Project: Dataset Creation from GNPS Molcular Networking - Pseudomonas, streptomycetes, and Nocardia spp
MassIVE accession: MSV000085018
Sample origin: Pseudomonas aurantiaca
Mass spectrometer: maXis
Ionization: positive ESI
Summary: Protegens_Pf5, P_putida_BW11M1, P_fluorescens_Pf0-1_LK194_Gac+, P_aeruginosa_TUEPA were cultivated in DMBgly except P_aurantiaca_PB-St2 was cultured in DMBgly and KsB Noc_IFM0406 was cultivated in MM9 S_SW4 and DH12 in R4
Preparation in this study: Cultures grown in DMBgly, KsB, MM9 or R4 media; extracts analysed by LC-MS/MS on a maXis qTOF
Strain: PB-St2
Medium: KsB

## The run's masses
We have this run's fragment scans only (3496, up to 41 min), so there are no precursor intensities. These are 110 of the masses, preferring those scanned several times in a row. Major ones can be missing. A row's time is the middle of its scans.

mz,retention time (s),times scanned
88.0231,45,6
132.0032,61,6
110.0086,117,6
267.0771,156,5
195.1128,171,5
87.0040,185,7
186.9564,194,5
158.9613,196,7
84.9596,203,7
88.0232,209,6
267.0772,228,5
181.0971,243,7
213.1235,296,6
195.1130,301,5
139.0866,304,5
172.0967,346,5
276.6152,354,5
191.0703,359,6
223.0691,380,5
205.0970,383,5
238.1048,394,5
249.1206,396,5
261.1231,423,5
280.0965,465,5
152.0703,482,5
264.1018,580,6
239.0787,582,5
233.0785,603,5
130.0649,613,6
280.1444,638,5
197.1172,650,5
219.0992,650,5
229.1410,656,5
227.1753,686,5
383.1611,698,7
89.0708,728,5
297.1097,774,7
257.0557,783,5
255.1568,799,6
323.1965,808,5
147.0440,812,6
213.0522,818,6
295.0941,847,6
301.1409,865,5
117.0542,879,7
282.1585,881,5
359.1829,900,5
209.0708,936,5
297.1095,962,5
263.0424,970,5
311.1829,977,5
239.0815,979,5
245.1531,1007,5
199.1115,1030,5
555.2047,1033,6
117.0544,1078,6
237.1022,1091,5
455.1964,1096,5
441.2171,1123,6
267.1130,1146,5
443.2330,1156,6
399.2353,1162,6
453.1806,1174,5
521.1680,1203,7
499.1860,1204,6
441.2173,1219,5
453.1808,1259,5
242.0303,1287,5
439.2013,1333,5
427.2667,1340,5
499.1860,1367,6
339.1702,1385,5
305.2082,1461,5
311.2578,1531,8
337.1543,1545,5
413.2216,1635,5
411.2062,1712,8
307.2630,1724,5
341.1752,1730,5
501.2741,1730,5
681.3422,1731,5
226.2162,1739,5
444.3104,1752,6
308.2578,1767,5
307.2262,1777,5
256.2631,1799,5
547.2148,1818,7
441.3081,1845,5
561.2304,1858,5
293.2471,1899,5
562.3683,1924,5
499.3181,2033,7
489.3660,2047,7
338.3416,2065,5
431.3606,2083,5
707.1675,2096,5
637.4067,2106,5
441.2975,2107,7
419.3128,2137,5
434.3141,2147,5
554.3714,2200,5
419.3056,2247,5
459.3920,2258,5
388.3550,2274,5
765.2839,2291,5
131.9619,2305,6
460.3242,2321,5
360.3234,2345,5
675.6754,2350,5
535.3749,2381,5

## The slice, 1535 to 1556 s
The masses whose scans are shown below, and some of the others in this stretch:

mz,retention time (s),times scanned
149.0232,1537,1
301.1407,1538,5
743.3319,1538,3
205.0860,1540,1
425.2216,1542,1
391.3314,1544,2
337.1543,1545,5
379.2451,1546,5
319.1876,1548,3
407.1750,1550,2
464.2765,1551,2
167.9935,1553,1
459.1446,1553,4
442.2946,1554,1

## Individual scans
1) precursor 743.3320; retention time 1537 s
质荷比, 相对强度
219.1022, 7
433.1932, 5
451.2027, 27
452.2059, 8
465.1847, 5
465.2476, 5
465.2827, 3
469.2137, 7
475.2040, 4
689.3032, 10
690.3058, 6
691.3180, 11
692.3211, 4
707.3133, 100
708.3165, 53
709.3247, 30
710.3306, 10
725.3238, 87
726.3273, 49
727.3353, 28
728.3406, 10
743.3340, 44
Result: Precursor loses H2O to 725.3238, 2 H2O to 707.3133. Candidate ion formulas, none certain: C43H48N2NaO8+, score 0.24. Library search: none.

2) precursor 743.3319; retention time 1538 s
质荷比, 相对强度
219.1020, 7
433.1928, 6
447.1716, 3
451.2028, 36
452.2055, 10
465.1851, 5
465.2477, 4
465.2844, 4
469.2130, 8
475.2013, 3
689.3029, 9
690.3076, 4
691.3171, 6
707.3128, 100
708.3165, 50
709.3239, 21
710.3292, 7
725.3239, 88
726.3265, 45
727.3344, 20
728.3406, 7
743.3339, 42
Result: Precursor loses H2O to 725.3239, 2 H2O to 707.3128. No formula scored well. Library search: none.

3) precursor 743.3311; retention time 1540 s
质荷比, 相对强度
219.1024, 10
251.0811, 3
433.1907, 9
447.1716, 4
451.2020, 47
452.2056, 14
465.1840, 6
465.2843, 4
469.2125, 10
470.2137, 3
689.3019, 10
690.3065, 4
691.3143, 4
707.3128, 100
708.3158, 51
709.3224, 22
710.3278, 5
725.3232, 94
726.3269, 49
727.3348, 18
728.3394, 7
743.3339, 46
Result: Precursor loses H2O to 725.3232, 2 H2O to 707.3128. Candidate ion formulas, none certain: C43H48N2NaO8+, score 0.50. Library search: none.

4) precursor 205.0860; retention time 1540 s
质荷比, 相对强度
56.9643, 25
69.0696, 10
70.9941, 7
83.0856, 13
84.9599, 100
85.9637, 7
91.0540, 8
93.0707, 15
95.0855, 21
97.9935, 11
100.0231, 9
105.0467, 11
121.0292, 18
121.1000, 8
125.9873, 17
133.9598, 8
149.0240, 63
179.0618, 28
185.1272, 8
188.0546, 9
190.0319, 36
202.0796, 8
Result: The ion is C12H13O3+. A better scan would help confirm this. Some main peaks are unassigned, so the spectrum may be mixed.

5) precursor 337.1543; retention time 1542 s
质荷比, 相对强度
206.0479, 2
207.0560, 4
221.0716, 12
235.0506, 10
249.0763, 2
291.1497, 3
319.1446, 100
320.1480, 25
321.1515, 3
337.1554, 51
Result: C20H21N2O3+; most likely C20H20N2O3 as [M+H]+. No structure assigned. Estimated probability 0.95. Likely class: Diazanaphthalenes.
Candidates for C20H20N2O3 [M+H]+, with the chance of each:
  CCCCCCC(=O)c1cccc2nc3c(C(=O)O)cccc3nc12 (in silico), p=0.11
  other, p=0.89
Fragment ions:
  m/z 337.1554 precursor
  m/z 319.1446 C20H19N2O2+ loss of H2O
  m/z 221.0716 C14H9N2O+

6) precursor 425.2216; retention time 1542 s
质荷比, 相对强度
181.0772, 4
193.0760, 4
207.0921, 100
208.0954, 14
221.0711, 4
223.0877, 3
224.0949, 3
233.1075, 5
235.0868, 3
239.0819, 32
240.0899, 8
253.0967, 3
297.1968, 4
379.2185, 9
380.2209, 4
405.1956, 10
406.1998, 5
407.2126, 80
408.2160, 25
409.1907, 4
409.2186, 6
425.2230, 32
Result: Tentative composition C28H29N2O2+. Estimated probability 0.83.
Fragment ions:
  m/z 425.2230 precursor
  m/z 407.2126 C28H27N2O+ loss of H2O
  m/z 379.2185 C27H27N2+ loss of CH2O2
  m/z 239.0819 C14H11N2O2+
  m/z 233.1075 C16H13N2+
  m/z 221.0711 C14H9N2O+
  m/z 207.0921 C14H11N2+
  m/z 193.0760 C13H9N2+

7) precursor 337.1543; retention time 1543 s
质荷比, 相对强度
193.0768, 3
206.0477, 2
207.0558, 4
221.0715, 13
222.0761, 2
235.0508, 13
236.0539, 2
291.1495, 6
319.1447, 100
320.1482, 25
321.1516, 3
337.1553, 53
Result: C20H21N2O3+; most likely C20H20N2O3 as [M+H]+. No structure assigned. Estimated probability 0.95. Likely class: Diazanaphthalenes.
Candidates for C20H20N2O3 [M+H]+, with the chance of each:
  CCCCCCC(=O)c1cccc2nc3c(C(=O)O)cccc3nc12 (in silico), p=0.11
  other, p=0.89
Fragment ions:
  m/z 337.1553 precursor
  m/z 319.1447 C20H19N2O2+ loss of H2O
  m/z 291.1495 C19H19N2O+ loss of CH2O2
  m/z 221.0715 C14H9N2O+

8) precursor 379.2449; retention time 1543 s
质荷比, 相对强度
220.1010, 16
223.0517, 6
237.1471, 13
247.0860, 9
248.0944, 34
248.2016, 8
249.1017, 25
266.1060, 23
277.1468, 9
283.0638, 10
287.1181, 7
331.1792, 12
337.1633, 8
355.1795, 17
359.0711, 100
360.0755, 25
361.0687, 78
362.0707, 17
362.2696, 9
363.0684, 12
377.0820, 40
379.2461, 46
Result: The ion is C20H36NaO5+. Another ion of the same compound would help confirm this. Some main peaks are unassigned, so the spectrum may be mixed.

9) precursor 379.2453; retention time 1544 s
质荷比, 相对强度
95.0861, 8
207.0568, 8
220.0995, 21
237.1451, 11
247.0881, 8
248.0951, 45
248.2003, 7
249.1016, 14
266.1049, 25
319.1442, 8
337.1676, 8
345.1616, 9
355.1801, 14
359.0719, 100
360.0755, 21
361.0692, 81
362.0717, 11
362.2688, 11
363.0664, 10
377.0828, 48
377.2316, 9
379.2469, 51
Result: Fragments with one fitting formula: 95.0861 C7H11+. No formula scored well. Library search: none.

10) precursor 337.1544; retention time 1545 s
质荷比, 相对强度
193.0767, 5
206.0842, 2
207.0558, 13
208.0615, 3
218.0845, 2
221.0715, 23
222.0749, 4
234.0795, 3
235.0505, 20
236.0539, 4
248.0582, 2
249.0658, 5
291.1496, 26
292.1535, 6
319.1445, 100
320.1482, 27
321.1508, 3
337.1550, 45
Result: C20H21N2O3+; most likely C20H20N2O3 as [M+H]+. No structure assigned. Estimated probability 0.96. Likely class: Diazanaphthalenes.
Candidates for C20H20N2O3 [M+H]+, with the chance of each:
  CCCCCCC(=O)c1cccc2nc3c(C(=O)O)cccc3nc12 (in silico), p=0.11
  other, p=0.89
Fragment ions:
  m/z 337.1550 precursor
  m/z 319.1445 C20H19N2O2+ loss of H2O
  m/z 291.1496 C19H19N2O+ loss of CH2O2
  m/z 249.0658 C15H9N2O2+ loss of C5H12O
  m/z 221.0715 C14H9N2O+
  m/z 207.0558 C13H7N2O+
  m/z 193.0767 C13H9N2+

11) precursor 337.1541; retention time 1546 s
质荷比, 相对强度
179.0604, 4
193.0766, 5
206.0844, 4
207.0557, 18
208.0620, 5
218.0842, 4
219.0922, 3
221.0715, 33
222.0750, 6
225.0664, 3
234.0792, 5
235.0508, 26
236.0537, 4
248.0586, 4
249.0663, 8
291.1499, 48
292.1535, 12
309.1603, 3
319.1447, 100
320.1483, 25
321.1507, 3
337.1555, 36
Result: The ion is C20H21N2O3+. Estimated probability 1.00. Likely class: Diazanaphthalenes.
Fragment ions:
  m/z 337.1555 precursor
  m/z 319.1447 C20H19N2O2+ loss of H2O
  m/z 291.1499 C19H19N2O+ loss of CH2O2
  m/z 249.0663 C15H9N2O2+ loss of C5H12O
  m/z 221.0715 C14H9N2O+
  m/z 207.0557 C13H7N2O+
  m/z 193.0766 C13H9N2+

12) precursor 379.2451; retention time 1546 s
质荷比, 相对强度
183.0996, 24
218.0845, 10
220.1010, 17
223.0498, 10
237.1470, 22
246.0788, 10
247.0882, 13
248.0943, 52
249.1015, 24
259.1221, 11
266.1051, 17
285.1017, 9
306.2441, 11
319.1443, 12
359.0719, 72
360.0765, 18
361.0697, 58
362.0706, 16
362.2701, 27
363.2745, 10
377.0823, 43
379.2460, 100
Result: No formula scored well. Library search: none.

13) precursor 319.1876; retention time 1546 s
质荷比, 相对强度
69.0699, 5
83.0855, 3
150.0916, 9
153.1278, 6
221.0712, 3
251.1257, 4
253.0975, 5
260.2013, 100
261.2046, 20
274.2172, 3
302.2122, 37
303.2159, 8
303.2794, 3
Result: Fragments with one fitting formula: 153.1278 C10H17O+, 69.0699 C5H9+. No formula scored well. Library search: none.

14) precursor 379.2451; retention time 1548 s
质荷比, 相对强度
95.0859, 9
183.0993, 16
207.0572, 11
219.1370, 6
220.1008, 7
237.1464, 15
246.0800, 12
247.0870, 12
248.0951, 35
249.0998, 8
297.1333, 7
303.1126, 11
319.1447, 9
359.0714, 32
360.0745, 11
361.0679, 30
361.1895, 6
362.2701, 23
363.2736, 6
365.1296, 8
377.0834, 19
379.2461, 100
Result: Fragments with one fitting formula: 95.0859 C7H11+. No formula scored well. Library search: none.

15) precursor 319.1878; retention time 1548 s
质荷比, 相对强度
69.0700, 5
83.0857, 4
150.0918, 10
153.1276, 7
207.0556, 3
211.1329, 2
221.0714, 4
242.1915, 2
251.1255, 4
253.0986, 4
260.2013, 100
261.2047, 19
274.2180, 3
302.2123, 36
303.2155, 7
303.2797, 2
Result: Fragments with one fitting formula: 153.1276 C10H17O+, 69.0700 C5H9+. No formula scored well. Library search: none.

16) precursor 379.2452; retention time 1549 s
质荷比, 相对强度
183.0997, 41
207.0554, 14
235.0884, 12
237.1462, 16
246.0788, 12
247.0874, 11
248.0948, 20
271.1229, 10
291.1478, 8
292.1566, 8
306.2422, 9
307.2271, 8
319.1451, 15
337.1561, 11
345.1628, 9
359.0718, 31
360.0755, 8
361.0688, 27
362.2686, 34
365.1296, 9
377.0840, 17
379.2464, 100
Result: No formula scored well. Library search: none.

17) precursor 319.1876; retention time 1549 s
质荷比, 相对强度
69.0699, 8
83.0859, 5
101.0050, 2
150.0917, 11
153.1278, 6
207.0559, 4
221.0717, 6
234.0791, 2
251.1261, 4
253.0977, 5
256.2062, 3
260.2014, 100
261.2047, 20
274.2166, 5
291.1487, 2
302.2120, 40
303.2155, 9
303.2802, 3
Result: Fragments with one fitting formula: 153.1278 C10H17O+, 69.0699 C5H9+. No formula scored well. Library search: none.

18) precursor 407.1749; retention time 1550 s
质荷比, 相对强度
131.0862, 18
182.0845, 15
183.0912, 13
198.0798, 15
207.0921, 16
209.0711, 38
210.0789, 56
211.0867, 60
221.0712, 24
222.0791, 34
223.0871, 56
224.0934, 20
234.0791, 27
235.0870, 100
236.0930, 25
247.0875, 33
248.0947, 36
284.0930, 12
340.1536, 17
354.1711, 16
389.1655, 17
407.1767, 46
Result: Precursor loses H2O to 389.1655. Fragments with one fitting formula: 131.0862 C10H11+. Candidate ion formulas, none certain: C19H27N4O4S+, score 0.39. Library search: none.

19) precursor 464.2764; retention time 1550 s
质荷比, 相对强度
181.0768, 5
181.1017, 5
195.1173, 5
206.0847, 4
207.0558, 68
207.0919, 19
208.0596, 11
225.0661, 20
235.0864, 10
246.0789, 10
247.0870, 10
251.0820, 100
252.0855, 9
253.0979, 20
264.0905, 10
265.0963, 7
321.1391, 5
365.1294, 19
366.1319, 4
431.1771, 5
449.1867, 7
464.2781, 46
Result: The ion is C27H39NNaO4+. Another ion of the same compound would help confirm this.

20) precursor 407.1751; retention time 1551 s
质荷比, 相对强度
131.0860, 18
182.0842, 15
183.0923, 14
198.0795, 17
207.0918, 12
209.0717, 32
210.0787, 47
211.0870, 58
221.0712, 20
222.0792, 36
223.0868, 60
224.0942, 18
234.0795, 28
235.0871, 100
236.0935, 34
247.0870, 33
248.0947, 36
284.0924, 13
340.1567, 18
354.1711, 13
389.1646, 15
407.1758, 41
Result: Candidate ion formulas, none certain: C27H23N2O2+, score 0.51. Top candidate: [M+H]+ of C27H22N2O2. Assuming C27H23N2O2+: fragments: 389.1646 C27H21N2O+, 247.0870 C16H11N2O+, 235.0871 C15H11N2O+, 223.0868 C14H11N2O+, 221.0712 C14H9N2O+, 211.0870 C13H11N2O+, 209.0717 C13H9N2O+, 207.0918 C14H11N2+, 183.0923 C12H11N2+, 131.0860 C10H11+. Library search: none.

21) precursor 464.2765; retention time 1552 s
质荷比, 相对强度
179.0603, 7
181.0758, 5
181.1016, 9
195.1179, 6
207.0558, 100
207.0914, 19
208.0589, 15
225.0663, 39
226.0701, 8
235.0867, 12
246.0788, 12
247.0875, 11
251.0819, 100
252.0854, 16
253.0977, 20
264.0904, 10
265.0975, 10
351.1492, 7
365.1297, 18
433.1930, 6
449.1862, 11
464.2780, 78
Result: The ion is C27H39NNaO4+. Another ion of the same compound would help confirm this.

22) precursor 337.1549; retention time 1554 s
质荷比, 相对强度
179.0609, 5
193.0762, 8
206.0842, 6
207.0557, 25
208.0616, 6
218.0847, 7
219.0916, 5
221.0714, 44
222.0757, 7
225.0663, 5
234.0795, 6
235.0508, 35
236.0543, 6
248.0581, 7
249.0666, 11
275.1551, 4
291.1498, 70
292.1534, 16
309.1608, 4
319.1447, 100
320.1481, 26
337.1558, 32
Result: C20H21N2O3+; most likely C20H20N2O3 as [M+H]+. No structure assigned. Estimated probability 0.96. Likely class: Diazanaphthalenes.
Candidates for C20H20N2O3 [M+H]+, with the chance of each:
  CCCCCCC(=O)c1cccc2nc3c(C(=O)O)cccc3nc12 (in silico), p=0.11
  other, p=0.89
Fragment ions:
  m/z 337.1558 precursor
  m/z 319.1447 C20H19N2O2+ loss of H2O
  m/z 291.1498 C19H19N2O+ loss of CH2O2
  m/z 249.0666 C15H9N2O2+ loss of C5H12O
  m/z 225.0663 C13H9N2O2+
  m/z 221.0714 C14H9N2O+
  m/z 219.0916 C15H11N2+
  m/z 207.0557 C13H7N2O+
  m/z 193.0762 C13H9N2+
  m/z 179.0609 C12H7N2+

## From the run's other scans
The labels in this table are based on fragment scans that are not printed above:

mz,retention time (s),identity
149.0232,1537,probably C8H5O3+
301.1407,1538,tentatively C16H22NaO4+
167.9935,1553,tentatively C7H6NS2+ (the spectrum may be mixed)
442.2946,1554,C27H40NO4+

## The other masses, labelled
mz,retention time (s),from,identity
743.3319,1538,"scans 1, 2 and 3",not assigned
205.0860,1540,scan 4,probably C12H13O3+ (the spectrum may be mixed)
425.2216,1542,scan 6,tentatively C28H29N2O2+
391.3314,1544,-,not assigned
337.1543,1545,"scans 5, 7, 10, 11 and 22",probably C20H20N2O3 [M+H]+
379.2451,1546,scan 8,probably C20H36NaO5+ (the spectrum may be mixed)
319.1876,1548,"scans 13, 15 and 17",not assigned
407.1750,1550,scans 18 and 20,not assigned
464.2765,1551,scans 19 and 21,probably C27H39NNaO4+
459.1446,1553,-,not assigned